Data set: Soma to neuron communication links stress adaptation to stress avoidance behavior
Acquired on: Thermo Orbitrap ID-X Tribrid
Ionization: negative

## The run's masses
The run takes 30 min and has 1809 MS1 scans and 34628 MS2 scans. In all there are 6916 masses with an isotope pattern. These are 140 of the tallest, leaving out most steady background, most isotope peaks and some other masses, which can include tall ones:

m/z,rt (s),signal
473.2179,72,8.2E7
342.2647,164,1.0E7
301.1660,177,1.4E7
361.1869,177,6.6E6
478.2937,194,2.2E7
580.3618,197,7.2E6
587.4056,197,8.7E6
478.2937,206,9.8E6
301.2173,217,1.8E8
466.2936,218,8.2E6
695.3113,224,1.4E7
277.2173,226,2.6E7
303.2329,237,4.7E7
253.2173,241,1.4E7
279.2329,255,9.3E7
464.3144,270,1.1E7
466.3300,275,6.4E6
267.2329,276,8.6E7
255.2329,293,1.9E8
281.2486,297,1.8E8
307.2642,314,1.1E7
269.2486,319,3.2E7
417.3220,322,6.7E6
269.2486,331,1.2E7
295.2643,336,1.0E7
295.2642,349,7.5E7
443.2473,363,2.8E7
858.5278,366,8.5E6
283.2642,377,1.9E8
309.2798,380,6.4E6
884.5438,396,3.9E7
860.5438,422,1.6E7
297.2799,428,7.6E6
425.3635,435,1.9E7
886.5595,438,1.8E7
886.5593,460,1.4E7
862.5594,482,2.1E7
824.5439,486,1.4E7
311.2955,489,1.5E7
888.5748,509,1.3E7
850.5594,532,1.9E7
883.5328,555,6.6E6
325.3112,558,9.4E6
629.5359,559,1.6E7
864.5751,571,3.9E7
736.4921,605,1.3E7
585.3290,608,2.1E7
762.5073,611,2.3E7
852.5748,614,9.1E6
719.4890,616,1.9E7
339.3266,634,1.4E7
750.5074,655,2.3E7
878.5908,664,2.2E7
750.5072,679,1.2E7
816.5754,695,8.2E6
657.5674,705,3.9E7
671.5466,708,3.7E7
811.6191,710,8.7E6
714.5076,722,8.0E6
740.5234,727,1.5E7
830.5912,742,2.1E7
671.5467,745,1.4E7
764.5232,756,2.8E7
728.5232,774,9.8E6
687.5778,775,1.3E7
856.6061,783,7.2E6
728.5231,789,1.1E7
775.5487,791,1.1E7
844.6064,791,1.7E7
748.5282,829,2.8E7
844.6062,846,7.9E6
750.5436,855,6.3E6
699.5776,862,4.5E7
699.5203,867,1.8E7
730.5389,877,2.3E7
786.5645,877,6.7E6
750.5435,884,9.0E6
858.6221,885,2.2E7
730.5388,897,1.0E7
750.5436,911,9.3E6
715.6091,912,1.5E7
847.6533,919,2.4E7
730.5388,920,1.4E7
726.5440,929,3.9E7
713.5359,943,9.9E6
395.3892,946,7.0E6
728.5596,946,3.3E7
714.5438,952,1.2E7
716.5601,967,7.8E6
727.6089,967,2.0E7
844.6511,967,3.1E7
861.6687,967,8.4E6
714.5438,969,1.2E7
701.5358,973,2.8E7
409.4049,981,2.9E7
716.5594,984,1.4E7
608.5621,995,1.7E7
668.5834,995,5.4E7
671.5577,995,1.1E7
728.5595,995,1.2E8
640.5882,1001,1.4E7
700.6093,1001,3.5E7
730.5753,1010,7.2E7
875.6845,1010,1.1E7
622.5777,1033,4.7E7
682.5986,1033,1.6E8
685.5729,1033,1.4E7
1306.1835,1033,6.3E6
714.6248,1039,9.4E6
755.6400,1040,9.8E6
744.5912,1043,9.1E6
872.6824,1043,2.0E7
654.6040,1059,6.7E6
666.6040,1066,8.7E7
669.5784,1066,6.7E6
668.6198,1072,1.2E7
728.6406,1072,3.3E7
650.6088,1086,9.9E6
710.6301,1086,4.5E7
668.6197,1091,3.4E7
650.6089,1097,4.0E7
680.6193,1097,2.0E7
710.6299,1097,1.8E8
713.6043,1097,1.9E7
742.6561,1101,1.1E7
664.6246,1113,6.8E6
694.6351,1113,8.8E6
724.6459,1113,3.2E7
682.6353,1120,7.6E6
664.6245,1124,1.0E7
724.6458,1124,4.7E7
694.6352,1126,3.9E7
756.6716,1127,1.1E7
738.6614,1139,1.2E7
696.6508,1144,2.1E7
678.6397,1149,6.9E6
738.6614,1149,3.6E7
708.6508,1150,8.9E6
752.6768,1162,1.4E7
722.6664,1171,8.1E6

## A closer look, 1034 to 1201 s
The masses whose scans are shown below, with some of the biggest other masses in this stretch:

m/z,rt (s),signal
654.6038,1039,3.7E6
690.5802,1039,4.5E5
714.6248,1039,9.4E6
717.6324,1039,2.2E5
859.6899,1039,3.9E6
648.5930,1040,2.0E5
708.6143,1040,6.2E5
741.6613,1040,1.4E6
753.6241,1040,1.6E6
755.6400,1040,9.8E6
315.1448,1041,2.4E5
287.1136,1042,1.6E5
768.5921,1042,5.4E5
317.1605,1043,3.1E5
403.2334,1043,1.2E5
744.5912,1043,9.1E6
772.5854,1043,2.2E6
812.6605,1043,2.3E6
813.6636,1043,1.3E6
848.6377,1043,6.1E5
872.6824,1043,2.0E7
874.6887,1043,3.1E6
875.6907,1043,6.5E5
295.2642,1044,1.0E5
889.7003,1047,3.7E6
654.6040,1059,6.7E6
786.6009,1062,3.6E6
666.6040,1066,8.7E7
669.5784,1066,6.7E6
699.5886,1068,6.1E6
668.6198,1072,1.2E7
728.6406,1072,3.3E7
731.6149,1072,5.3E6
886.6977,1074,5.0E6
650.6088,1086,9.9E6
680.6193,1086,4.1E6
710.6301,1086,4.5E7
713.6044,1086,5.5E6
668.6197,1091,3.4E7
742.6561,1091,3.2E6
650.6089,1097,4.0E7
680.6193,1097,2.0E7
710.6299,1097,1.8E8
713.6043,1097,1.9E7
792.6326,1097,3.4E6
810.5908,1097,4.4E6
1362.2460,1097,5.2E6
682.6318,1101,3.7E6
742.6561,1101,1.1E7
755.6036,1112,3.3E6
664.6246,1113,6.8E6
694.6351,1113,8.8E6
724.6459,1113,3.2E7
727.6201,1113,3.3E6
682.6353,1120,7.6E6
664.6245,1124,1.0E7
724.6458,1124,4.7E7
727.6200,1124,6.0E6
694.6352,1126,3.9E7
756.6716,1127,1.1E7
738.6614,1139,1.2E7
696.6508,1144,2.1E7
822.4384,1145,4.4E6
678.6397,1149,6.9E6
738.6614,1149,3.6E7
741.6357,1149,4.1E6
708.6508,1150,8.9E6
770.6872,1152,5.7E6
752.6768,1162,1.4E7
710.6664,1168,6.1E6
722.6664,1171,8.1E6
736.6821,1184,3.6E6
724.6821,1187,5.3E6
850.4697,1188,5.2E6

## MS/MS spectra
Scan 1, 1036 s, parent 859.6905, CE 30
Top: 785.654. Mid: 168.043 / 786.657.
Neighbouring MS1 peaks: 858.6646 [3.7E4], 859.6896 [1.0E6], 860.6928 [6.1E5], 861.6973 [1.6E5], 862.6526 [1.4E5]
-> [M+CH3COO]- of SM 41:1;O2, C46H93N2O6P. (p = 0.97).
Peak formulas, by exact mass:
- 168.043 C4H11NO4P-
- 785.654 C45H90N2O6P- loss of C3H6O2

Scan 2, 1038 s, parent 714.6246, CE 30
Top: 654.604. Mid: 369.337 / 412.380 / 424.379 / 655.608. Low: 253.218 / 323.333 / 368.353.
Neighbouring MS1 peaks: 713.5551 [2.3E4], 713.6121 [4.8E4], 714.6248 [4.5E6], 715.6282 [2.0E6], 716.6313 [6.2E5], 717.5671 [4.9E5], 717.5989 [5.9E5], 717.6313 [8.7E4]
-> Composition C42H84NO7-; not identified further. (p = 1.00). Class: Sphingolipids.
Peak formulas, by exact mass:
- 369.337 C23H45O3-
- 412.380 C25H50NO3-
- 424.379 C26H50NO3-
- 654.604 C40H80NO5- loss of C2H4O2

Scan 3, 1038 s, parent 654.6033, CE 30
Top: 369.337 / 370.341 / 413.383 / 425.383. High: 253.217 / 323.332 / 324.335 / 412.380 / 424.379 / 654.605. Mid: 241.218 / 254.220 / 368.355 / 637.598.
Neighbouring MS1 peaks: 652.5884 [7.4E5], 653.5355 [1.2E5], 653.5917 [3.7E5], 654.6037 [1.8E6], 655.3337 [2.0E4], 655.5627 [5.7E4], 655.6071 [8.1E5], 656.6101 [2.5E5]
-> Appears at about the same time as scan 2, and the two masses fit one molecule, C40H81NO5, as [M+CH3COO]- there and [M-H]- here. That would make the ion C40H80NO5-.

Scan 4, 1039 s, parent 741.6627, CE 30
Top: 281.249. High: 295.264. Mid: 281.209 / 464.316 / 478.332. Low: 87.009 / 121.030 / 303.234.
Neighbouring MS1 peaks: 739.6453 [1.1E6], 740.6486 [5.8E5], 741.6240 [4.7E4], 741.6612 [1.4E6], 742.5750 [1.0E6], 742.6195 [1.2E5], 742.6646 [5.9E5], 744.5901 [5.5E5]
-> Formula candidates: C45H89O7- 0.29; C44H90N2O4P- 0.14.

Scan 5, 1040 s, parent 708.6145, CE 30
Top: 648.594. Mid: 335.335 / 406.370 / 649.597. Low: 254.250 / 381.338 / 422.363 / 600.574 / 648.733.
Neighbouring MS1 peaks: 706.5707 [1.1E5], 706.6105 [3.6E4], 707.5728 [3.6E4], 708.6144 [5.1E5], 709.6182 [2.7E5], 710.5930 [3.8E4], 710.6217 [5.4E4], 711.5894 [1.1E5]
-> [M+CH3COO]- of Cer 41:2;O3, C41H79NO4. (p = 0.94).
Peak formulas, by exact mass:
- 254.250 C16H32NO-
- 381.338 C24H45O3-
- 406.370 C26H48NO2-
- 600.574 C40H74NO2-
- 648.594 C41H78NO4- loss of C2H4O2

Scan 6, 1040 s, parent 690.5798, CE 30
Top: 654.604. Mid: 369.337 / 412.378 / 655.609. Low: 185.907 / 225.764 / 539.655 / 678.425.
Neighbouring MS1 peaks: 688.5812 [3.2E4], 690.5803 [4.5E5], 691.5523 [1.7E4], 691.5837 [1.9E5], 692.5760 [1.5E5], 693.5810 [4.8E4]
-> Comes out with scan 2, and the two masses fit one molecule, C40H81NO5, as [M+CH3COO]- there and [M+Cl]- here. [M+Cl]- of Cer 40:0;O4, C40H81NO5. (p = 0.92).
Peak formulas, by exact mass:
- 369.337 C23H45O3-
- 654.604 C40H80NO5- loss of HCl

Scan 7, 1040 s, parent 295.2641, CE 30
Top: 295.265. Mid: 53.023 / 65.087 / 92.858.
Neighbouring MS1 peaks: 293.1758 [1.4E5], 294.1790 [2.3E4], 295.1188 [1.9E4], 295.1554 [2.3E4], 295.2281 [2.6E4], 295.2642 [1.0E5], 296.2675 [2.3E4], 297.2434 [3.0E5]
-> Composition C19H35O2-; not identified further. Possibly formed in the source.

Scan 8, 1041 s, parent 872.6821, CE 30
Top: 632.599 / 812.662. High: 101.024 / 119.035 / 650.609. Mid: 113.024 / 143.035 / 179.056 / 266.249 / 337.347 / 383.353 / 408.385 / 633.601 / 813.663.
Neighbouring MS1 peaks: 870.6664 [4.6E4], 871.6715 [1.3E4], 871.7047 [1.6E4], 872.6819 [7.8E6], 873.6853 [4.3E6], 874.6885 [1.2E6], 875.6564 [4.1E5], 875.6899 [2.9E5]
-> C49H94NO11-; most likely C47H91NO9 as [M+CH3COO]-. No structure assigned. (p = 0.99). Class: Sphingolipids.
Peak formulas, by exact mass:
- 101.024 C4H5O3-
- 113.024 C5H5O3-
- 119.035 C4H7O4-
- 143.035 C6H7O4-
- 179.056 C6H11O6-
- 266.249 C17H32NO-
- 337.347 C23H45O-
- 383.353 C24H47O3-
- 408.385 C26H50NO2-
- 632.599 C41H78NO3-
- 650.609 C41H80NO4-
- 812.662 C47H90NO9- loss of C2H4O2

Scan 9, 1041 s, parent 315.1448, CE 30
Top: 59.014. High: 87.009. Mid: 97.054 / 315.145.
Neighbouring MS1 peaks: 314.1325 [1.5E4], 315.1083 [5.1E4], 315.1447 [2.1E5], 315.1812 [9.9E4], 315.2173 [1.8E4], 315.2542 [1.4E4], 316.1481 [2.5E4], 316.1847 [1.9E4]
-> Composition C15H23O7-; not identified further. This scan alone may not settle the call. (p = 0.91).
Peak formulas, by exact mass:
- 59.014 C2H3O2-
- 87.009 C3H3O3-
- 315.145 precursor

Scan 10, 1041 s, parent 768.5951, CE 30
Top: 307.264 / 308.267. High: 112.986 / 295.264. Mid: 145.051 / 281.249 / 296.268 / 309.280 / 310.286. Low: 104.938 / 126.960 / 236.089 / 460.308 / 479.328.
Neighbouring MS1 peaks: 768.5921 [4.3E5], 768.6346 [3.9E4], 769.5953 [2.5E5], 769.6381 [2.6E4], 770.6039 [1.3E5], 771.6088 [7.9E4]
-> Probably Cer 40:0;O4, C40H81NO5, as [M+CF3COO]-. This ion alone may not settle the call. (p = 0.73).
Peak formulas, by exact mass:
- 112.986 C2F3O2-
- 145.051 C6H9O4-
- 281.249 C18H33O2-
- 295.264 C19H35O2-
- 307.264 C20H35O2-
- 309.280 C20H37O2-
- 460.308 C21H44F2NO7-

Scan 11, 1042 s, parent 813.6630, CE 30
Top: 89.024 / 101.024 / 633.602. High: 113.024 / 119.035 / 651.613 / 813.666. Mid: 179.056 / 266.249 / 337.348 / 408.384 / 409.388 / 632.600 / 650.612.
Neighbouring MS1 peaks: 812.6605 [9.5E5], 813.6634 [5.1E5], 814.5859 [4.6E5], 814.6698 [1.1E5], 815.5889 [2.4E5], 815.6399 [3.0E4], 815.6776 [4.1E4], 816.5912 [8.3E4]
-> Composition C47H90NO9-; not identified further. What was isolated is the M+1 isotope of that ion. (p = 0.94)

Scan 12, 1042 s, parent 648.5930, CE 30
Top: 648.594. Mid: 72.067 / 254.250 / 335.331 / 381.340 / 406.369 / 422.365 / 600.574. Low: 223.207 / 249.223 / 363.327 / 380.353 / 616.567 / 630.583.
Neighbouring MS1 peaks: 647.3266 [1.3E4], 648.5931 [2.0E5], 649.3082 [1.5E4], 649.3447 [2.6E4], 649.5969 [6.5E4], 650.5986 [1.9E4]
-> Elutes with scan 5, and the two masses fit one molecule, C41H79NO4, as [M+CH3COO]- there and [M-H]- here. So this ion is probably C41H78NO4-.
Peak formulas, by exact mass:
- 223.207 C15H27O-
- 249.223 C17H29O-
- 254.250 C16H32NO-
- 335.331 C23H43O-
- 363.327 C24H43O2-
- 380.353 C24H46NO2-
- 406.369 C26H48NO2-
- 600.574 C40H74NO2- loss of CH4O2
- 616.567 C40H74NO3- loss of CH4O
- 630.583 C41H76NO3- loss of H2O
- 648.594 precursor

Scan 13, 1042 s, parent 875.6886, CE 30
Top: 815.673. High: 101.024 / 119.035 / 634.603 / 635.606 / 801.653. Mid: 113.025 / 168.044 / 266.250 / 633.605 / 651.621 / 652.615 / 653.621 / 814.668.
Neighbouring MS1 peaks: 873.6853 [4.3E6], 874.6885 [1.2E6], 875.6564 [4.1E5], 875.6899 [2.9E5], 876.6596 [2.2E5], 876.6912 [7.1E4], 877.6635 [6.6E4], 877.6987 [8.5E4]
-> Unknown. The spectrum may be mixed.

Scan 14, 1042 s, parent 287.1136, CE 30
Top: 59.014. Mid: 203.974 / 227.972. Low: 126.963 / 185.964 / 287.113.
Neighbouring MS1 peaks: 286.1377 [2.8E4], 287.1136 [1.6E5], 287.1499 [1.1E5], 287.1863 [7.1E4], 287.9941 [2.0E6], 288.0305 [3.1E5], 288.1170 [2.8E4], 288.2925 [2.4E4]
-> Tentative composition C13H19O7-. (p = 0.56) The spectrum may be mixed.
Peak formulas, by exact mass:
- 59.014 C2H3O2-
- 287.113 precursor

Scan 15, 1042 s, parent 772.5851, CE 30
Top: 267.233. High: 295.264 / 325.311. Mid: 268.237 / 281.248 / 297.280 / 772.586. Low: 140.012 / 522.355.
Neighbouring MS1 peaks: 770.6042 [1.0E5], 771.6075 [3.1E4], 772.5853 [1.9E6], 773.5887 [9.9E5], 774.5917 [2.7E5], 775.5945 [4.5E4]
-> PE 17:1_21:0, C43H84NO8P, [M-H]-; phosphatidylethanolamine by its class-specific fragments.
Peak formulas, by exact mass:
- 140.012 C2H7NO4P-
- 267.233 C17H31O2-
- 281.248 C18H33O2-
- 295.264 C19H35O2-
- 297.280 C19H37O2-
- 325.311 C21H41O2-
- 522.355 C26H53NO7P-
- 772.586 precursor

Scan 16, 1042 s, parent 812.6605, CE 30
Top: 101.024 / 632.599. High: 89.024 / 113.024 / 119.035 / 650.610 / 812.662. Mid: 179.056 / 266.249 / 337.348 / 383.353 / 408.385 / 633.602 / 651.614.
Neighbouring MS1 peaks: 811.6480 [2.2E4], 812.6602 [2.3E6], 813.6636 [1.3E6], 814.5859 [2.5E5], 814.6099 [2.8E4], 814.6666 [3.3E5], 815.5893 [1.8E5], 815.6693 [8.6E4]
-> Elutes with scan 8, and together they fit one molecule, C47H91NO9, as [M+CH3COO]- there and [M-H]- here. [M-H]- of HexCer 41:1;O3, C47H91NO9. (p = 0.98).
Peak formulas, by exact mass:
- 89.024 C3H5O3-
- 101.024 C4H5O3-
- 113.024 C5H5O3-
- 119.035 C4H7O4-
- 179.056 C6H11O6-
- 266.249 C17H32NO-
- 337.348 C23H45O-
- 383.353 C24H47O3-
- 408.385 C26H50NO2-
- 632.599 C41H78NO3-
- 650.610 C41H80NO4-
- 812.662 precursor

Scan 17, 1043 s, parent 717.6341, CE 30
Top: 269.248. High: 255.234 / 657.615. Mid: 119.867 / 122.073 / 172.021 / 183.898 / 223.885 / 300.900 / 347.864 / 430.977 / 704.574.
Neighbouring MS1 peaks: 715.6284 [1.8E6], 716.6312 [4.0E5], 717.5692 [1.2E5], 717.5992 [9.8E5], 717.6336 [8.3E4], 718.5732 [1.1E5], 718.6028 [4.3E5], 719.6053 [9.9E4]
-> Neutral losses: C2H4O2 to 657.615. Formula candidates: C41H85N2O7- 0.09. The spectrum may be mixed.

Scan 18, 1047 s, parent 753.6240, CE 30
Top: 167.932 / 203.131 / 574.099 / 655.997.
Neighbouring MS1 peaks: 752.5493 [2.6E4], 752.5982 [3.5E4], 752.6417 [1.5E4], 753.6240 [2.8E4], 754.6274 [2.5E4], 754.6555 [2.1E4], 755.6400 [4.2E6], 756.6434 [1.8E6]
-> Tentative composition C45H85O8-. This scan alone may not settle the call. Some main peaks are unassigned, so the spectrum may be mixed.

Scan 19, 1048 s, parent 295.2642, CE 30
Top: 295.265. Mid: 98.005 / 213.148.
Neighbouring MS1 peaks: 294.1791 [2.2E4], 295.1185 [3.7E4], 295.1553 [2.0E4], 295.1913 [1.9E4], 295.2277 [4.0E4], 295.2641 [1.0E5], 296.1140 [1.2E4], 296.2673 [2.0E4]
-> Composition C19H35O2-; not identified further. Possibly formed in the source. The spectrum may be mixed.

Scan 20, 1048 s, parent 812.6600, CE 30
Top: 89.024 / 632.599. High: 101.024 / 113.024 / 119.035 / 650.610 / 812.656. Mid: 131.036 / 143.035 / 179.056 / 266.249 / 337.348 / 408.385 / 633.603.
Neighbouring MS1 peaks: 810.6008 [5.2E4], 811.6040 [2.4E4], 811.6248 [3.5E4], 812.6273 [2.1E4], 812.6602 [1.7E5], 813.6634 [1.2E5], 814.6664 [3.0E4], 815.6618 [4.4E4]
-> Elutes with scan 8, and the two masses fit one molecule, C47H91NO9, as [M+CH3COO]- there and [M-H]- here. [M-H]- of HexCer 41:1;O3, C47H91NO9. (p = 0.98).
Peak formulas, by exact mass:
- 89.024 C3H5O3-
- 101.024 C4H5O3-
- 113.024 C5H5O3-
- 119.035 C4H7O4-
- 131.036 C5H7O4-
- 143.035 C6H7O4-
- 179.056 C6H11O6-
- 266.249 C17H32NO-
- 337.348 C23H45O-
- 408.385 C26H50NO2-
- 632.599 C41H78NO3-
- 650.610 C41H80NO4-
- 812.656 precursor

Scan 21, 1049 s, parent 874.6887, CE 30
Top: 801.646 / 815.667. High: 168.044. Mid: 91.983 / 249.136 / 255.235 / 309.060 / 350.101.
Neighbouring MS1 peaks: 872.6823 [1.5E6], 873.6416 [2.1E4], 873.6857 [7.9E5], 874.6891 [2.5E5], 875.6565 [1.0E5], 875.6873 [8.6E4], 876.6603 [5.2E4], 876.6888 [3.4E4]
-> Tentative composition C49H94NO11-. What was isolated is the M+2 isotope of that ion. (p = 0.55)

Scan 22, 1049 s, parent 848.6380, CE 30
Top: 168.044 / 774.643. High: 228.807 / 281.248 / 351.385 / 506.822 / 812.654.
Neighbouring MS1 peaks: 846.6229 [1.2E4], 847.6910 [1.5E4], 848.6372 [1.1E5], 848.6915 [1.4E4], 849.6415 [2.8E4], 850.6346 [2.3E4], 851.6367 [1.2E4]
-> Tentative composition C46H91NO10P-.

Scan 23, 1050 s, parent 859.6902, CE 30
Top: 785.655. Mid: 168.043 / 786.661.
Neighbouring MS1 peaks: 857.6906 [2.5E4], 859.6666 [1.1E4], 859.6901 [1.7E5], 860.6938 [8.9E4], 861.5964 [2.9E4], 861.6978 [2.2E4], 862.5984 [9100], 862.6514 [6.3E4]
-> [M+CH3COO]- of SM 41:1;O2, C46H93N2O6P. (p = 0.97).
Peak formulas, by exact mass:
- 168.043 C4H11NO4P-
- 785.655 C45H90N2O6P- loss of C3H6O2

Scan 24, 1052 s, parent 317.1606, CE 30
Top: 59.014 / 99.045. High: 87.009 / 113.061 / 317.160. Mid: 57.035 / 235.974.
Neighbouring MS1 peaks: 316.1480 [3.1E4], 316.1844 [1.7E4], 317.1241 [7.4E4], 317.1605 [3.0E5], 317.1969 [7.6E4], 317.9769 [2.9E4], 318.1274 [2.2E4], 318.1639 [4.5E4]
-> Composition C15H25O7-; not identified further. (p = 0.92).
Peak formulas, by exact mass:
- 57.035 C3H5O-
- 59.014 C2H3O2-
- 87.009 C3H3O3-
- 99.045 C5H7O2-
- 113.061 C6H9O2-
- 317.160 precursor

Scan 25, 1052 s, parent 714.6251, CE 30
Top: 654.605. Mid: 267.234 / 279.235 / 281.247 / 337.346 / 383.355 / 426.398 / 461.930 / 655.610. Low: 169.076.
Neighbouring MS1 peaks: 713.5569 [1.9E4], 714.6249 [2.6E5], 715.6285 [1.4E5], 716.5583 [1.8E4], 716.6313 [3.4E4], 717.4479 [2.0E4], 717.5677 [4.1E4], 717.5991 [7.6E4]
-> Probably Cer 40:0;O4, C40H81NO5, as [M+CH3COO]-. (p = 0.89).
Peak formulas, by exact mass:
- 267.234 C17H31O2-
- 654.605 C40H80NO5- loss of C2H4O2

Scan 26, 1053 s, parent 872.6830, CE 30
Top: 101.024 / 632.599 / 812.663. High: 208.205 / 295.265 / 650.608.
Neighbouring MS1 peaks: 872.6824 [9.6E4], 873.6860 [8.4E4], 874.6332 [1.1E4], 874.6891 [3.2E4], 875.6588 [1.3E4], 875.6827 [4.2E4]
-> C49H94NO11-; most likely C47H91NO9 as [M+CH3COO]-. No structure assigned. (p = 0.96).
Peak formulas, by exact mass:
- 101.024 C4H5O3-
- 295.265 C19H35O2-
- 632.599 C41H78NO3-
- 650.608 C41H80NO4-
- 812.663 C47H90NO9- loss of C2H4O2

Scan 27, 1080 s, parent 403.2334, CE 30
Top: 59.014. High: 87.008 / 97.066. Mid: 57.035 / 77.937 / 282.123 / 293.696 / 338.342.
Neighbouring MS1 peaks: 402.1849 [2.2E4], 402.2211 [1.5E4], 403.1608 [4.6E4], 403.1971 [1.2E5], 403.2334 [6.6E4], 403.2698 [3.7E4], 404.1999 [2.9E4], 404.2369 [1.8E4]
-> Composition C20H35O8-; not identified further. (p = 0.95).
Peak formulas, by exact mass:
- 57.035 C3H5O-
- 59.014 C2H3O2-
- 87.008 C3H3O3-
- 97.066 C6H9O-

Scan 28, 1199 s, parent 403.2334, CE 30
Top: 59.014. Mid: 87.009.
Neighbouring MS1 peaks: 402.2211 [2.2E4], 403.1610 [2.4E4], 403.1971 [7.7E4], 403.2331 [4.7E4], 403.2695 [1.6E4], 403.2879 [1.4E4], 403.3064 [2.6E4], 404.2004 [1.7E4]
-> Composition C20H35O8-; not identified further. (p = 0.95).
Peak formulas, by exact mass:
- 59.014 C2H3O2-
- 87.009 C3H3O3-

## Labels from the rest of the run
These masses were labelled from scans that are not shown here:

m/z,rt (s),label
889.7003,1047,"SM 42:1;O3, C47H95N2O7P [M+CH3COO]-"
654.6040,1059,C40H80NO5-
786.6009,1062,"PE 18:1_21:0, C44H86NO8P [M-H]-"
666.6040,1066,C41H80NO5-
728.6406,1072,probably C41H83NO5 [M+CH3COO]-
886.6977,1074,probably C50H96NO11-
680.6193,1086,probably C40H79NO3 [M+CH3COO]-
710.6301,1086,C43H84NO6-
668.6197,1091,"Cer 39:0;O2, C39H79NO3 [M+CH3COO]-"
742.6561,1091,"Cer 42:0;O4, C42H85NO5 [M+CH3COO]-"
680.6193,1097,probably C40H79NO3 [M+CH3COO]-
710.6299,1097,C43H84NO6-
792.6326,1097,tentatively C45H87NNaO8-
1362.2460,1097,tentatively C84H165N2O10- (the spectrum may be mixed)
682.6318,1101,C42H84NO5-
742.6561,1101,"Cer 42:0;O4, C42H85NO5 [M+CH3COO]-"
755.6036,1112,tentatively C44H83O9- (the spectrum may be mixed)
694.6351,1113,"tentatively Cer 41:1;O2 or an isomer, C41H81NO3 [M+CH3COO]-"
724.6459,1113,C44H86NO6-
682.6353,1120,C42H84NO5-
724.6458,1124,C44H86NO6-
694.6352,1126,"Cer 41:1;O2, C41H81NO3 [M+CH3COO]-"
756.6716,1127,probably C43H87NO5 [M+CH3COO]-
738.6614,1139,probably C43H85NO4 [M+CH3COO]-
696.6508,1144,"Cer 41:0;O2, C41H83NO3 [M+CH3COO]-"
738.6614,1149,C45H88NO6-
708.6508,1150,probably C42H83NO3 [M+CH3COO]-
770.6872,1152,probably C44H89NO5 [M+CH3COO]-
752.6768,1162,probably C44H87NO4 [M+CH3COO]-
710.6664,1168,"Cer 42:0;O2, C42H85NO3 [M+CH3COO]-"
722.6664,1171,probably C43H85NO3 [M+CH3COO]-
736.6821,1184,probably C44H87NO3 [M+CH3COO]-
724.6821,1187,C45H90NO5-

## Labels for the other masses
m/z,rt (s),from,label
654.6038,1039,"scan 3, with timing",probably [M-H]- of the molecule that gives 714.6248 (likely Cer 40:0;O4)
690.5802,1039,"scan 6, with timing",probably [M+Cl]- of the molecule that gives 714.6248 (likely Cer 40:0;O4)
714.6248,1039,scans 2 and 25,"likely Cer 40:0;O4, C40H81NO5 [M+CH3COO]-"
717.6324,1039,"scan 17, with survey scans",probably an isotope peak of 714.6248
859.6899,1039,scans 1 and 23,"SM 41:1;O2, C46H93N2O6P [M+CH3COO]-"
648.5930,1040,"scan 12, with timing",probably [M-H]- of the molecule that gives 708.6143 (Cer 41:2;O3)
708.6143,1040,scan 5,"Cer 41:2;O3, C41H79NO4 [M+CH3COO]-"
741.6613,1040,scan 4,unlabelled
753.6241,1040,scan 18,tentatively C45H85O8- (the spectrum may be mixed)
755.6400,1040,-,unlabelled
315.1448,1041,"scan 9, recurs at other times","probably C15H23O7- (perhaps background, or a peak's tail)"
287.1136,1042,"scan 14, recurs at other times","tentatively C13H19O7- (the spectrum may be mixed) (perhaps background, or a peak's tail)"
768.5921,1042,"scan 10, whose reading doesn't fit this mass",unlabelled
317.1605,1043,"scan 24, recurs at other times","C15H25O7- (perhaps background, or a peak's tail)"
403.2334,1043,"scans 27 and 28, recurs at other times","C20H35O8- (perhaps background, or a peak's tail)"
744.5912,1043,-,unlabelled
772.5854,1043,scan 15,"PE 17:1_21:0, C43H84NO8P [M-H]-"
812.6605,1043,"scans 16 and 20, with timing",probably [M-H]- of the molecule that gives 872.6824 (C47H91NO9)
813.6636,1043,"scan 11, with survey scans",probably an isotope peak of 812.6605
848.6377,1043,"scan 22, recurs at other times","tentatively C46H91NO10P- (perhaps background, or a peak's tail)"
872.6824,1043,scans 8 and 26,probably C47H91NO9 [M+CH3COO]-
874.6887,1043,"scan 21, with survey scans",probably an isotope peak of 872.6824
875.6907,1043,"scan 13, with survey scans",probably an isotope peak of 872.6824
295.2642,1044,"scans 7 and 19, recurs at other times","probably C19H35O2- (perhaps background, or a peak's tail)"
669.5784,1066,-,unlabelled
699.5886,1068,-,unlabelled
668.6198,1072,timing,probably [M-H]- of the molecule that gives 728.6406 (C41H83NO5)
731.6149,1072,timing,probably [M+NO3]- of the molecule that gives 728.6406 (C41H83NO5)
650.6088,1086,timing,probably [M-H]- of the molecule that gives 710.6301 (C41H81NO4)
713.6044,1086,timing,probably [M+NO3]- of the molecule that gives 710.6301 (C41H81NO4)
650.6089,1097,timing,probably [M-H]- of the molecule that gives 710.6299 (C41H81NO4)
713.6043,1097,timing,probably [M+NO3]- of the molecule that gives 710.6299 (C41H81NO4)
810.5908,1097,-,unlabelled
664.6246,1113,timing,probably [M-H]- of the molecule that gives 724.6459 (C42H83NO4)
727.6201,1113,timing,probably [M+NO3]- of the molecule that gives 724.6459 (C42H83NO4)
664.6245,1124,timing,probably [M-H]- of the molecule that gives 724.6458 (C42H83NO4)
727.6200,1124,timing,probably [M+NO3]- of the molecule that gives 724.6458 (C42H83NO4)
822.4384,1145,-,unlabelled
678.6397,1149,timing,probably [M-H]- of the molecule that gives 738.6614 (C43H85NO4)
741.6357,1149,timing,probably [M+NO3]- of the molecule that gives 738.6614 (C43H85NO4)
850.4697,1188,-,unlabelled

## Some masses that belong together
- At 1039 s, 3 masses probably come from one molecule, likely Cer 40:0;O4 (C40H81NO5): 714.6248 [M+CH3COO]-, 654.6038 [M-H]- and 690.5802 [M+Cl]-.
- At 1040 s, 2 masses probably come from one molecule, Cer 41:2;O3 (C41H79NO4): 708.6143 [M+CH3COO]- and 648.5930 [M-H]-.
- At 1043 s, 2 masses probably come from one molecule, C47H91NO9: 872.6824 [M+CH3COO]- and 812.6605 [M-H]-.
- At 1072 s, 3 masses probably come from one molecule, C41H83NO5: 728.6406 [M+CH3COO]-, 668.6198 [M-H]- and 731.6149 [M+NO3]-.
- At 1086 s, 3 masses probably come from one molecule, C41H81NO4: 710.6301 [M+CH3COO]-, 650.6088 [M-H]- and 713.6044 [M+NO3]-.
- At 1097 s, 3 masses probably come from one molecule, C41H81NO4: 710.6299 [M+CH3COO]-, 650.6089 [M-H]- and 713.6043 [M+NO3]-.
- At 1113 s, 3 masses probably come from one molecule, C42H83NO4: 724.6459 [M+CH3COO]-, 664.6246 [M-H]- and 727.6201 [M+NO3]-.
- At 1124 s, 3 masses probably come from one molecule, C42H83NO4: 724.6458 [M+CH3COO]-, 664.6245 [M-H]- and 727.6200 [M+NO3]-.
- At 1149 s, 3 masses probably come from one molecule, C43H85NO4: 738.6614 [M+CH3COO]-, 678.6397 [M-H]- and 741.6357 [M+NO3]-.